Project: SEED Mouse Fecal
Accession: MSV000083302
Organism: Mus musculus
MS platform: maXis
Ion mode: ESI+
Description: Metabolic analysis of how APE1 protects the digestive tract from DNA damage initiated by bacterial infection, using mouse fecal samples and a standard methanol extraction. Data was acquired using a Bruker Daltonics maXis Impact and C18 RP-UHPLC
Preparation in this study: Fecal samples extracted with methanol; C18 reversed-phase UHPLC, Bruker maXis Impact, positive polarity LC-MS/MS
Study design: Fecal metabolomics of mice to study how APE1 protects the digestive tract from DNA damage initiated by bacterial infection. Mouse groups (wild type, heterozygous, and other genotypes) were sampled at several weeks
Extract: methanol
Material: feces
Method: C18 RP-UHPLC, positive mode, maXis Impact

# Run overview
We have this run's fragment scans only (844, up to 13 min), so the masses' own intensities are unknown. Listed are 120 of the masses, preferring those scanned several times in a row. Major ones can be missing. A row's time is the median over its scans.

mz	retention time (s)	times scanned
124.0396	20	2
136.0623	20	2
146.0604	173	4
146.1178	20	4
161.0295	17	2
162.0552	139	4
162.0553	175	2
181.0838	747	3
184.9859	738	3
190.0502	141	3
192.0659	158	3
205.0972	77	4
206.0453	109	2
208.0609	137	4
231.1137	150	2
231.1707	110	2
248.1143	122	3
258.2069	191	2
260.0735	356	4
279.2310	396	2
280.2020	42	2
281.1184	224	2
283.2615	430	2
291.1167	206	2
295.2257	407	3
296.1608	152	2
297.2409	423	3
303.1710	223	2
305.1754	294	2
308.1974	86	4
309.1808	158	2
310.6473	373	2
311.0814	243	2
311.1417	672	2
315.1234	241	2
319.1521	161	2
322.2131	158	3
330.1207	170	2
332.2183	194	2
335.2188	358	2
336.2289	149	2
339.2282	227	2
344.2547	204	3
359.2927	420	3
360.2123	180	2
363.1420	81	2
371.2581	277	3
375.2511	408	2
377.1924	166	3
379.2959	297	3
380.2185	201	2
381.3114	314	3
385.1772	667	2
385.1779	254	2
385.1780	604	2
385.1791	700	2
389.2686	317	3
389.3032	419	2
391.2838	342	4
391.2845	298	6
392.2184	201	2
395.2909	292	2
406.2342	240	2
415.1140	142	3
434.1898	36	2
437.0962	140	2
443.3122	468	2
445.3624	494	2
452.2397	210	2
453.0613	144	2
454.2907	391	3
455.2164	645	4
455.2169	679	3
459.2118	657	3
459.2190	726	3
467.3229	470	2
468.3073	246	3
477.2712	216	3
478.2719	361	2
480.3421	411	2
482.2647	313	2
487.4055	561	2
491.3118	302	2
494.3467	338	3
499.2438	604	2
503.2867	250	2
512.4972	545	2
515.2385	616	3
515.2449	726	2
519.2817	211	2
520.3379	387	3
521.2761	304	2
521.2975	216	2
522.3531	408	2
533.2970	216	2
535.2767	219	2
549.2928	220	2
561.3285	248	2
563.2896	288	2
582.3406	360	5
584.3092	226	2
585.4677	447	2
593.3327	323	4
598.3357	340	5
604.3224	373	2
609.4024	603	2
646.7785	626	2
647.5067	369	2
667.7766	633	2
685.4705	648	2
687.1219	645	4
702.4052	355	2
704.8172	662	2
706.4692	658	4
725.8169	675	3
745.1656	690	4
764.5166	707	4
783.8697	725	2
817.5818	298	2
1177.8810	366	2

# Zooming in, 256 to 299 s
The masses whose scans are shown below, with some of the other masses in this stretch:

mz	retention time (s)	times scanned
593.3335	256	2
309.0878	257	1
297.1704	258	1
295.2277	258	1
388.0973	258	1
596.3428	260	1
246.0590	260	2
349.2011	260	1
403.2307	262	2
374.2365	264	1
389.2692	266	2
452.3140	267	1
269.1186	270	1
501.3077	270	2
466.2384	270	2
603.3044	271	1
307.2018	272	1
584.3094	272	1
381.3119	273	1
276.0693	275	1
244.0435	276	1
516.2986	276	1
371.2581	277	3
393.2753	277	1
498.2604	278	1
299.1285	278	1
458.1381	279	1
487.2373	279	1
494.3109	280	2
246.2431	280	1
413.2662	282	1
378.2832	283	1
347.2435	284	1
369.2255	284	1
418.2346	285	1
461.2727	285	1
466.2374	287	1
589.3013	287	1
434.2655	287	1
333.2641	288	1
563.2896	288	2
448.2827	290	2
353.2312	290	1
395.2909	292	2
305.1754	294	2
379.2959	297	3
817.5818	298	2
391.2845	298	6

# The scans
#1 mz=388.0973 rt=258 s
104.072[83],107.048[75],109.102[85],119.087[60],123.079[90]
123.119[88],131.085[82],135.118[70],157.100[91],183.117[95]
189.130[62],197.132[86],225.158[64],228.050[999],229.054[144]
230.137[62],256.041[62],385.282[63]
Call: Fragments with one fitting formula: 135.118 C10H15+, 123.119 C9H15+, 104.072 C4H10NO2+. No confident formula. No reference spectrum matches.

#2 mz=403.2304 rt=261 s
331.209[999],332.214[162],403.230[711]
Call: Likely formula C18H36O8 ([M+Na]+, ion C18H36NaO8+). Estimated probability 0.83.

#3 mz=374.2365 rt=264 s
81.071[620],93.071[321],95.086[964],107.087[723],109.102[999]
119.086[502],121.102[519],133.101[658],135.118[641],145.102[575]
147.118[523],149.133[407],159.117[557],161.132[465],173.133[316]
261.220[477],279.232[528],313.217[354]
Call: Tentative formulas, best first: C19H36NO4S+, score 0.58. Top candidate: [M+H]+ of C19H35NO4S. Assuming C19H36NO4S+: peaks explained: 313.217 C18H33O2S+, 279.232 C18H31O2+, 261.220 C18H29O+, 173.133 C13H17+, 161.132 C12H17+, 159.117 C12H15+, 149.133 C11H17+, 147.118 C11H15+, 145.102 C11H13+, 135.118 C10H15+, 133.101 C10H13+, 121.102 C9H13+, 119.086 C9H11+, 109.102 C8H13+, 107.087 C8H11+, 95.086 C7H11+, 93.071 C7H9+, 81.071 C6H9+. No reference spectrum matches.

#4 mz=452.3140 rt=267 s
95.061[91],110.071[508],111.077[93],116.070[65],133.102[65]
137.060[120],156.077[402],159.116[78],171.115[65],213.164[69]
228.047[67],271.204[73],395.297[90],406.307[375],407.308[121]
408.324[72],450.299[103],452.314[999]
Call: Tentative composition C24H42N3O5+. Estimated probability 0.59.
Peak formulas, by exact mass:
- m/z 452.314 C24H42N3O5+ precursor
- m/z 408.324 C23H42N3O3+ loss of CO2
- m/z 406.307 C23H40N3O3+ loss of CH2O2
- m/z 213.164 C16H21+
- m/z 171.115 C13H15+
- m/z 159.116 C12H15+
- m/z 156.077 C6H10N3O2+
- m/z 137.060 C8H9O2+
- m/z 133.102 C10H13+
- m/z 116.070 C5H10NO2+
- m/z 110.071 C5H8N3+
- m/z 95.061 C5H7N2+
Ranked candidates for C24H41N3O5 [M+H]+:
- 0.12 O=C(O)CCCCCCCCCCCCCCCCC(=O)NC(Cc1cnc[nH]1)C(=O)O (in silico)
- 0.88 other

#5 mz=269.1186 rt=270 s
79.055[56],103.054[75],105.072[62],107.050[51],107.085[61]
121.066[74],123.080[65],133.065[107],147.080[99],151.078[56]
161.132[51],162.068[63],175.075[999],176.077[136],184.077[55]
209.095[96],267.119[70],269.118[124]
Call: The ion is C17H17O3+. Estimated probability 1.00.
Peak formulas, by exact mass:
- m/z 269.118 C17H17O3+ precursor
- m/z 209.095 C15H13O+ loss of C2H4O2
- m/z 175.075 C11H11O2+ loss of C6H6O
- m/z 147.080 C10H11O+
- m/z 133.065 C9H9O+
- m/z 123.080 C8H11O+
- m/z 121.066 C8H9O+
- m/z 107.085 C8H11+
- m/z 107.050 C7H7O+
- m/z 105.072 C8H9+
- m/z 103.054 C8H7+
- m/z 79.055 C6H7+

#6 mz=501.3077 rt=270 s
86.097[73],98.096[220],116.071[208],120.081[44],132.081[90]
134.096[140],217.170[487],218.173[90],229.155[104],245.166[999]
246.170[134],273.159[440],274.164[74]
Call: Fragments with one fitting formula: 116.071 C5H10NO2+, 98.096 C6H12N+, 86.097 C5H12N+. No confident formula. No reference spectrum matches.

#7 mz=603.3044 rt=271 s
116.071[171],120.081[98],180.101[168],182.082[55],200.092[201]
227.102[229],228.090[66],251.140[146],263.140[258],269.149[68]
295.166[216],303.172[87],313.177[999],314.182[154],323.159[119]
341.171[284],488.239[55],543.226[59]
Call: Tentative composition C30H43N4O9+. Estimated probability 0.53.
Peak formulas, by exact mass:
- m/z 488.239 C25H34N3O7+
- m/z 269.149 C13H21N2O4+
- m/z 263.140 C14H19N2O3+
- m/z 251.140 C13H19N2O3+
- m/z 227.102 C10H15N2O4+
- m/z 200.092 C9H14NO4+
- m/z 182.082 C9H12NO3+
- m/z 180.101 C10H14NO2+
- m/z 120.081 C8H10N+
- m/z 116.071 C5H10NO2+

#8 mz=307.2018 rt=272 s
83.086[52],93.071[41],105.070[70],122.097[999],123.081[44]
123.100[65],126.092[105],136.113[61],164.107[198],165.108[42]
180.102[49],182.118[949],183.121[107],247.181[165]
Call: Tentative composition C17H27N2O3+. Estimated probability 0.51.
Peak formulas, by exact mass:
- m/z 247.181 C15H23N2O+ loss of C2H4O2
- m/z 182.118 C10H16NO2+
- m/z 180.102 C10H14NO2+
- m/z 164.107 C10H14NO+
- m/z 136.113 C9H14N+
- m/z 126.092 C7H12NO+
- m/z 123.081 C8H11O+
- m/z 122.097 C8H12N+
- m/z 105.070 C8H9+
- m/z 93.071 C7H9+
- m/z 83.086 C6H11+

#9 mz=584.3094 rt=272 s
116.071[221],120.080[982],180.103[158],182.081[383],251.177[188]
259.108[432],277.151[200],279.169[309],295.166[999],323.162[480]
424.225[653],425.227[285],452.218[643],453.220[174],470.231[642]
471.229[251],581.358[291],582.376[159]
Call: Fragments with one fitting formula: 116.071 C5H10NO2+. No confident formula. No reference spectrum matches.

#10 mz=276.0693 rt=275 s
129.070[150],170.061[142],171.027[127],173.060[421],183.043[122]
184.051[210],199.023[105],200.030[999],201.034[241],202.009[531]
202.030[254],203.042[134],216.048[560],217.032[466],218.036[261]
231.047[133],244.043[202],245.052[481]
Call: Tentative composition C14H14NO3S+. Estimated probability 0.89.
Peak formulas, by exact mass:
- m/z 244.043 C13H10NO2S+ loss of CH4O
- m/z 231.047 C13H11O2S+ loss of CH3NO
- m/z 217.032 C12H9O2S+ loss of C2H5NO
- m/z 216.048 C12H10NOS+ loss of C2H4O2
- m/z 199.023 C12H7OS+ loss of C2H7NO2
- m/z 183.043 C12H7O2+ loss of C2H7NOS
- m/z 173.060 C11H9O2+
- m/z 171.027 C11H7S+
- m/z 170.061 C11H8NO+
- m/z 129.070 C10H9+

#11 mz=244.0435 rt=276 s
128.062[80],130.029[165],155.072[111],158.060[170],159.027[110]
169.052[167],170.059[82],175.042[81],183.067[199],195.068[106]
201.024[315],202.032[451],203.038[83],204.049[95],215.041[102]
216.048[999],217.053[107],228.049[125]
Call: Precursor loses CO to 216.048, C2H2O to 202.032. Tentative formulas, best first: C13H10NO2S+, score 0.81; C10H11FNO3S+, score 0.16. Top candidate: [M+H]+ of C13H9NO2S. Assuming C13H10NO2S+: peaks explained: 216.048 C12H10NOS+, 202.032 C11H8NOS+, 170.059 C11H8NO+, 159.027 C10H7S+, 158.060 C10H8NO+. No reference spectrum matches.

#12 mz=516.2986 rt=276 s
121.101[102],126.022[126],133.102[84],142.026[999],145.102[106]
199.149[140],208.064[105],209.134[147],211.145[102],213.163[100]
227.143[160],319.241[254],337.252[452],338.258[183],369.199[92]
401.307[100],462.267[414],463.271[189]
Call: [M+H]+ of C26H45NO7S; probably Taurocholic acid, CC(CCC(=O)NCCS(=O)(=O)O)C1CCC2C3C(O)CC4CC(O)CCC4(C)C3CC(O)C12C or a near isomer. Estimated probability 0.89. Class: Steroids and steroid derivatives.
Peak formulas, by exact mass:
- m/z 462.267 C26H40NO4S+ loss of 3 H2O
- m/z 401.307 C23H45O3S+
- m/z 337.252 C24H33O+
- m/z 319.241 C24H31+
- m/z 227.143 C16H19O+
- m/z 213.163 C16H21+
- m/z 208.064 C7H14NO4S+
- m/z 199.149 C15H19+
- m/z 145.102 C11H13+
- m/z 133.102 C10H13+
- m/z 126.022 C2H8NO3S+
- m/z 121.101 C9H13+
Ranked candidates for C26H45NO7S [M+H]+:
- 0.30 Taurocholic acid, CC(CCC(=O)NCCS(=O)(=O)O)C1CCC2C3C(O)CC4CC(O)CCC4(C)C3CC(O)C12C
- 0.11 CC(CCC(=O)NCCS(=O)(=O)O)C1CCC2C3(O)CCC4CC(O)CCC4(C)C3CC(O)C12C
- 0.10 taurohyocholic acid, CC(CCC(=O)NCCS(=O)(=O)O)C1CCC2C3C(O)C(O)C4CC(O)CCC4(C)C3CCC12C
- 0.05 CC(CCC(=O)NCCS(=O)(=O)O)C1CCC2C3CC(O)C4CC(O)CCC4(C)C3CC(O)C12C
- 0.04 CC(CCC(=O)NCCS(=O)(=O)O)C1CCC2C3C(O)CC4CC(O)CCC4(C)C3C(O)CC12C
- 0.40 other

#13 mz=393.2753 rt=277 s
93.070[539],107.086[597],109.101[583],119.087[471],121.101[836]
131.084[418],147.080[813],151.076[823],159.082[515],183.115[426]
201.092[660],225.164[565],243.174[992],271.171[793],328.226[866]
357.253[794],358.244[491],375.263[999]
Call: Precursor loses H2O to 375.263, 2 H2O to 357.253. Tentative formulas, best first: C22H37N2O4+, score 0.85. Top candidate: [M+H]+ of C22H36N2O4. Assuming C22H37N2O4+: assigned product ions: 375.263 C22H35N2O3+, 357.253 C22H33N2O2+, 328.226 C21H30NO2+, 243.174 C17H23O+, 201.092 C13H13O2+, 159.082 C11H11O+, 151.076 C9H11O2+, 147.080 C10H11O+, 131.084 C10H11+, 121.101 C9H13+, 119.087 C9H11+, 109.101 C8H13+, 107.086 C8H11+, 93.070 C7H9+. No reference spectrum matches.

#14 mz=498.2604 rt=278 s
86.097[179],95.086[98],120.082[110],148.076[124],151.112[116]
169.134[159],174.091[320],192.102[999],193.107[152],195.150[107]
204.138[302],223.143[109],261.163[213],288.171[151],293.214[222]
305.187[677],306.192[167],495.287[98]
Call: Fragments with one fitting formula: 86.097 C5H12N+. Commonly read as 86.097 (leucine or isoleucine immonium), though other structures fit. No confident formula. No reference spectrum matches.

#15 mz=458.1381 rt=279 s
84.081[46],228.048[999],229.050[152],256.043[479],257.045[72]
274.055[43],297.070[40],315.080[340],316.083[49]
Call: Tentative formulas, best first: C22H24N3O6S+, score 0.14. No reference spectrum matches.

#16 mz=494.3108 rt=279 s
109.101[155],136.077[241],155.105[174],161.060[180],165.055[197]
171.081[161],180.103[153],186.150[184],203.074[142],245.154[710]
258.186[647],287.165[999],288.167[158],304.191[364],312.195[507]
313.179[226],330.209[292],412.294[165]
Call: Likely formula C27H43NO7 ([M+H]+, ion C27H44NO7+). This scan alone may not settle the call. Estimated probability 0.82.
Peak formulas, by exact mass:
- m/z 330.209 C20H28NO3+
- m/z 304.191 C18H26NO3+
- m/z 287.165 C18H23O3+
- m/z 258.186 C17H24NO+
- m/z 245.154 C16H21O2+
- m/z 186.150 C10H20NO2+
- m/z 180.103 C10H14NO2+
- m/z 171.081 C12H11O+
- m/z 165.055 C9H9O3+
- m/z 161.060 C10H9O2+
- m/z 155.105 C9H15O2+
- m/z 136.077 C8H10NO+
- m/z 109.101 C8H13+

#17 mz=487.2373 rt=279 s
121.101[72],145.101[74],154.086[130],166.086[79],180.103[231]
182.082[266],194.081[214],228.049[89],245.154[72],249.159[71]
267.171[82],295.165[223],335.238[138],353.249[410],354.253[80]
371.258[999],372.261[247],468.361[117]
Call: Tentative composition C24H39O8S+. Estimated probability 0.78. Class: Steroids and steroid derivatives. This scan alone may not settle the call.
Peak formulas, by exact mass:
- m/z 371.258 C21H39O3S+
- m/z 353.249 C21H37O2S+
- m/z 335.238 C21H35OS+
- m/z 145.101 C11H13+
- m/z 121.101 C9H13+
Ranked candidates for C24H38O8S [M+H]+:
- 0.25 CC(CCC(=O)O)C1CCC2C3C(OS(=O)(=O)O)CC4CC(=O)CCC4(C)C3CC(O)C12C
- 0.75 other

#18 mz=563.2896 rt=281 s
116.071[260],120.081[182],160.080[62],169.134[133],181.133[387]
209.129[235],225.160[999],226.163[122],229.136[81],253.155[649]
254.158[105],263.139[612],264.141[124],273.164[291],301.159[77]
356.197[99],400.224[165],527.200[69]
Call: Tentative composition C28H43N4O6S+. Estimated probability 0.53.
Peak formulas, by exact mass:
- m/z 263.139 C14H19N2O3+
- m/z 225.160 C12H21N2O2+
- m/z 209.129 C11H17N2O2+
- m/z 181.133 C10H17N2O+
- m/z 169.134 C9H17N2O+
- m/z 160.080 C7H14NOS+
- m/z 120.081 C8H10N+
- m/z 116.071 C5H10NO2+

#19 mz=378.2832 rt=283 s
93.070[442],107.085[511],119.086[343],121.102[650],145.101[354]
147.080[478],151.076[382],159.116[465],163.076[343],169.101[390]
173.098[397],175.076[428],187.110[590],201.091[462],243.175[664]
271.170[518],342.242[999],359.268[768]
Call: Tentative composition C22H37N2O3+. What was isolated is the M+1 isotope of that ion. Estimated probability 0.54.

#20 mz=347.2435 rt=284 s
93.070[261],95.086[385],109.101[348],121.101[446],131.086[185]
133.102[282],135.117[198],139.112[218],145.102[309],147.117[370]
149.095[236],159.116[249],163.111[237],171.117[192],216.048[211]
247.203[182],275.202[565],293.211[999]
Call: Likely formula C18H34O6 ([M+H]+, ion C18H35O6+). Estimated probability 0.96. Class: Fatty Acyls.
Peak formulas, by exact mass:
- m/z 293.211 C18H29O3+ loss of 3 H2O
- m/z 275.202 C18H27O2+
- m/z 247.203 C17H27O+
- m/z 171.117 C13H15+
- m/z 163.111 C11H15O+
- m/z 159.116 C12H15+
- m/z 149.095 C10H13O+
- m/z 147.117 C11H15+
- m/z 145.102 C11H13+
- m/z 139.112 C9H15O+
- m/z 135.117 C10H15+
- m/z 133.102 C10H13+
- m/z 131.086 C10H11+
- m/z 121.101 C9H13+
- m/z 109.101 C8H13+
- m/z 95.086 C7H11+
- m/z 93.070 C7H9+

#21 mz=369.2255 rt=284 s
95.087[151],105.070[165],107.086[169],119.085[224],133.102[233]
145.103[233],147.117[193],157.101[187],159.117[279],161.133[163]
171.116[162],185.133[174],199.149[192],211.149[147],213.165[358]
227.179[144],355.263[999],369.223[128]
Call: Comes out with scan 20, and together they fit one molecule, C18H34O6, as [M+H]+ there and [M+Na]+ here. From this scan alone: Tentative composition C20H33O6+. This ion alone may not settle the call. Estimated probability 0.66.
Peak formulas, by exact mass:
- m/z 369.223 C20H33O6+ precursor
- m/z 227.179 C17H23+
- m/z 199.149 C15H19+
- m/z 185.133 C14H17+
- m/z 171.116 C13H15+
- m/z 161.133 C12H17+
- m/z 159.117 C12H15+
- m/z 157.101 C12H13+
- m/z 147.117 C11H15+
- m/z 145.103 C11H13+
- m/z 133.102 C10H13+
- m/z 119.085 C9H11+
- m/z 107.086 C8H11+
- m/z 105.070 C8H9+
- m/z 95.087 C7H11+

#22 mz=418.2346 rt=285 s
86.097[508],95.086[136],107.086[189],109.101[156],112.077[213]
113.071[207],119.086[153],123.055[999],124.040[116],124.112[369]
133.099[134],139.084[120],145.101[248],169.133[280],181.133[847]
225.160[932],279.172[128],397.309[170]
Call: Fragments with one fitting formula: 107.086 C8H11+, 95.086 C7H11+, 86.097 C5H12N+. Commonly read as 86.097 (leucine or isoleucine immonium), though other structures fit. Tentative formulas, best first: C22H32N3O5+, score 0.13. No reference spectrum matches.

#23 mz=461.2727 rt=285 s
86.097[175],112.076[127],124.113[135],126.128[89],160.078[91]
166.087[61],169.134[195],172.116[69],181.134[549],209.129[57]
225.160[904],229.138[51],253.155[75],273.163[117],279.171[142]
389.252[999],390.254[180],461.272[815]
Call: Fragments with one fitting formula: 126.128 C8H16N+, 86.097 C5H12N+. Commonly read as 86.097 (leucine or isoleucine immonium), though other structures fit. No confident formula. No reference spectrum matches.

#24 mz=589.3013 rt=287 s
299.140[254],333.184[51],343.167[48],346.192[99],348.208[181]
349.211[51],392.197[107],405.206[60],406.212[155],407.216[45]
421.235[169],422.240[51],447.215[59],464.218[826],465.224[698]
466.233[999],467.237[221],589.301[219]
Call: Likely formula C33H40N4O6 ([M+H]+, ion C33H41N4O6+). Estimated probability 0.87. Class: Tetrapyrroles and derivatives.
Peak formulas, by exact mass:
- m/z 465.224 C28H33O6+
- m/z 447.215 C28H31O5+
- m/z 348.208 C22H26N3O+
- m/z 346.192 C22H24N3O+
- m/z 299.140 C17H19N2O3+
Ranked candidates for C33H40N4O6 [M+H]+:
- 0.13 CC=C1C(=CC2=NC(=Cc3[nH]c(CC4NC(=O)C(CC)=C4C)c(C)c3CCC(=O)O)C(CCC(=O)O)=C2C)NC(=O)C1C (in silico)
- 0.87 other

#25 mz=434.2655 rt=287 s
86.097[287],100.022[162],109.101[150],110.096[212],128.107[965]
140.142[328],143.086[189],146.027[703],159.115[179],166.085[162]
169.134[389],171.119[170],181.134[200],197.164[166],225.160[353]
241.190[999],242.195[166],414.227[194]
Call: Likely formula C23H35N3O5 ([M+H]+, ion C23H36N3O5+). Estimated probability 0.73.
Peak formulas, by exact mass:
- m/z 241.190 C13H25N2O2+
- m/z 225.160 C12H21N2O2+
- m/z 197.164 C11H21N2O+
- m/z 181.134 C10H17N2O+
- m/z 171.119 C13H15+
- m/z 169.134 C9H17N2O+
- m/z 166.085 C9H12NO2+
- m/z 143.086 C11H11+
- m/z 140.142 C9H18N+
- m/z 128.107 C7H14NO+
- m/z 110.096 C7H12N+
- m/z 109.101 C8H13+
- m/z 86.097 C5H12N+

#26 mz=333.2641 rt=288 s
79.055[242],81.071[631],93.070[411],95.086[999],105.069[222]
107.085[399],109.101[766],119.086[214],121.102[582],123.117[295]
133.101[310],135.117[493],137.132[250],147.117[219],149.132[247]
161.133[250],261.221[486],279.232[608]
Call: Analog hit: 13,14-dihydro Prostaglandin F1-alpha | CCCCCC(O)CCC1C(O)CC(O)C1CCCCCCC(=O)O | [M+H]+ | delta -26.0157 | -C2H2. So [M+H]+ of C18H36O5. Probably C2H2 fewer; the site is not known. The formula is firmer than the structure.
Peak formulas, by exact mass:
- m/z 279.232 C18H31O2+ loss of 3 H2O
- m/z 261.221 C18H29O+
- m/z 161.133 C12H17+
- m/z 149.132 C11H17+
- m/z 147.117 C11H15+
- m/z 137.132 C10H17+
- m/z 135.117 C10H15+
- m/z 133.101 C10H13+
- m/z 123.117 C9H15+
- m/z 121.102 C9H13+
- m/z 119.086 C9H11+
- m/z 109.101 C8H13+
- m/z 107.085 C8H11+
- m/z 105.069 C8H9+
- m/z 95.086 C7H11+
- m/z 93.070 C7H9+
- m/z 81.071 C6H9+
- m/z 79.055 C6H7+

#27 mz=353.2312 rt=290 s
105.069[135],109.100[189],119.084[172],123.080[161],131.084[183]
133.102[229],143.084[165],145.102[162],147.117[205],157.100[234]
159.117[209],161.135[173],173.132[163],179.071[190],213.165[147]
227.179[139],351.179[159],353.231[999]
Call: Likely formula C20H32O5 ([M+H]+, ion C20H33O5+). Estimated probability 0.76.
Peak formulas, by exact mass:
- m/z 353.231 C20H33O5+ precursor
- m/z 227.179 C17H23+
- m/z 179.071 C10H11O3+
- m/z 173.132 C13H17+
- m/z 159.117 C12H15+
- m/z 157.100 C12H13+
- m/z 147.117 C11H15+
- m/z 145.102 C11H13+
- m/z 133.102 C10H13+
- m/z 131.084 C10H11+
- m/z 123.080 C8H11O+
- m/z 119.084 C9H11+
- m/z 109.100 C8H13+
- m/z 105.069 C8H9+

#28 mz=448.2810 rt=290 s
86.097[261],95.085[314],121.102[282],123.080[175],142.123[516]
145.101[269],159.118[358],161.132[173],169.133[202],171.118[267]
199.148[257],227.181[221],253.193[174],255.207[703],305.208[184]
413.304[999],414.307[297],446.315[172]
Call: Fragments with one fitting formula: 121.102 C9H13+, 86.097 C5H12N+. Commonly read as 86.097 (leucine or isoleucine immonium), though other structures fit. No confident formula. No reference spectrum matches.

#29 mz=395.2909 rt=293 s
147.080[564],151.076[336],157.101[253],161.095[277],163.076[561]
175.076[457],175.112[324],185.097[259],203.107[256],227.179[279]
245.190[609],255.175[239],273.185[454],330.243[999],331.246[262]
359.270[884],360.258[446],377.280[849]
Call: Likely formula C22H38N2O4 ([M+H]+, ion C22H39N2O4+). This scan alone may not settle the call. Estimated probability 0.73.
Peak formulas, by exact mass:
- m/z 377.280 C22H37N2O3+ loss of H2O
- m/z 360.258 C22H34NO3+ loss of H2O + NH3
- m/z 359.270 C22H35N2O2+ loss of 2 H2O
- m/z 330.243 C21H32NO2+
- m/z 245.190 C17H25O+
- m/z 203.107 C13H15O2+
- m/z 185.097 C13H13O+
- m/z 175.112 C12H15O+
- m/z 175.076 C11H11O2+
- m/z 163.076 C10H11O2+
- m/z 161.095 C11H13O+
- m/z 157.101 C12H13+
- m/z 151.076 C9H11O2+
- m/z 147.080 C10H11O+

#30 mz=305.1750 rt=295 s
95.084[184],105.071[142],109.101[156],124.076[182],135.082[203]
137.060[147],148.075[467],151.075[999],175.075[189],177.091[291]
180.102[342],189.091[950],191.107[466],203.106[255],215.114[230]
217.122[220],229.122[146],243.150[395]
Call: Likely formula C18H24O4 ([M+H]+, ion C18H25O4+). Estimated probability 0.85.
Peak formulas, by exact mass:
- m/z 229.122 C15H17O2+ loss of C3H8O2
- m/z 217.122 C14H17O2+ loss of C4H8O2
- m/z 203.106 C13H15O2+
- m/z 191.107 C12H15O2+
- m/z 189.091 C12H13O2+
- m/z 177.091 C11H13O2+
- m/z 175.075 C11H11O2+
- m/z 151.075 C9H11O2+
- m/z 137.060 C8H9O2+
- m/z 135.082 C9H11O+
- m/z 109.101 C8H13+
- m/z 105.071 C8H9+
- m/z 95.084 C7H11+
Ranked candidates for C18H24O4 [M+H]+:
- 0.17 CC(=CCCC1(C)CCc2cc(O)c(C)c(C)c2O1)C(=O)O (in silico)
- 0.83 other

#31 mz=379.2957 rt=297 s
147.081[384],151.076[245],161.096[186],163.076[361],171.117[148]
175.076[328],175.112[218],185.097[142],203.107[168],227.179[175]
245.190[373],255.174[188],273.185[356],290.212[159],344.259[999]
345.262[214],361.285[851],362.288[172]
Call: Likely formula C22H38N2O3 ([M+H]+, ion C22H39N2O3+). Estimated probability 0.77.
Peak formulas, by exact mass:
- m/z 361.285 C22H37N2O2+ loss of H2O
- m/z 344.259 C22H34NO2+ loss of H2O + NH3
- m/z 290.212 C18H28NO2+ loss of C4H11NO
- m/z 245.190 C17H25O+
- m/z 203.107 C13H15O2+
- m/z 185.097 C13H13O+
- m/z 175.112 C12H15O+
- m/z 175.076 C11H11O2+
- m/z 171.117 C13H15+
- m/z 163.076 C10H11O2+
- m/z 161.096 C11H13O+
- m/z 151.076 C9H11O2+
- m/z 147.081 C10H11O+

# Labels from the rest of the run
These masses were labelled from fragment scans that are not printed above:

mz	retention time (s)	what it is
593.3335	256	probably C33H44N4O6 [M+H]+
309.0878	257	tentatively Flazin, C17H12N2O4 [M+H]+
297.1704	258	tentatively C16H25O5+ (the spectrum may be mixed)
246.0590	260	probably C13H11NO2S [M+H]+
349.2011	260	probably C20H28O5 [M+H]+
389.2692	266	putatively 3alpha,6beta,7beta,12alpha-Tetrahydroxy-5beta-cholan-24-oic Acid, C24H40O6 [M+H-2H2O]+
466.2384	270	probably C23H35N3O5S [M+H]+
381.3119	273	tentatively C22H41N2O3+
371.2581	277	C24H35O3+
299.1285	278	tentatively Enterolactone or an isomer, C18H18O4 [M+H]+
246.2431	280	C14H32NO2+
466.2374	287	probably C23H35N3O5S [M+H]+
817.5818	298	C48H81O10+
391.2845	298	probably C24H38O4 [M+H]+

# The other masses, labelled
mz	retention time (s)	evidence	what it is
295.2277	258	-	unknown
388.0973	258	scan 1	unknown
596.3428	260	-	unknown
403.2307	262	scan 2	probably C18H36O8 [M+Na]+
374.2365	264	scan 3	unknown
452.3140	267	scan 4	tentatively C24H42N3O5+
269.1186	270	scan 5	C17H17O3+
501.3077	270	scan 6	unknown
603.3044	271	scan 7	tentatively C30H43N4O9+
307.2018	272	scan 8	tentatively C17H27N2O3+
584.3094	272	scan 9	unknown
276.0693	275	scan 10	tentatively C14H14NO3S+
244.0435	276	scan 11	unknown
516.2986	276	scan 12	likely Taurocholic acid or an isomer, C26H45NO7S [M+H]+
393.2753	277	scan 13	unknown
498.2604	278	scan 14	unknown
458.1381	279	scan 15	unknown
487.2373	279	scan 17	tentatively C24H39O8S+
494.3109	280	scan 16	probably C27H43NO7 [M+H]+
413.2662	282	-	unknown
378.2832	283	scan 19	perhaps an isotope peak of C22H37N2O3+
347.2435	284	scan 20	probably C18H34O6 [M+H]+
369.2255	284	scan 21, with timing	tentatively C20H33O6+, though it may just be [M+Na]+ of the molecule that gives 347.2435 (C18H34O6)
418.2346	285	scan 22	unknown
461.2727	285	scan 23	unknown
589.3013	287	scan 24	probably C33H40N4O6 [M+H]+
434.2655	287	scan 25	probably C23H35N3O5 [M+H]+
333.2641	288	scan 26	probably C18H36O5 [M+H]+
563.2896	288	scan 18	tentatively C28H43N4O6S+
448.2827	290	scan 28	unknown
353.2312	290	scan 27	probably C20H32O5 [M+H]+
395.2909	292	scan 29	probably C22H38N2O4 [M+H]+
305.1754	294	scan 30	probably C18H24O4 [M+H]+
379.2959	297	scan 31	probably C22H38N2O3 [M+H]+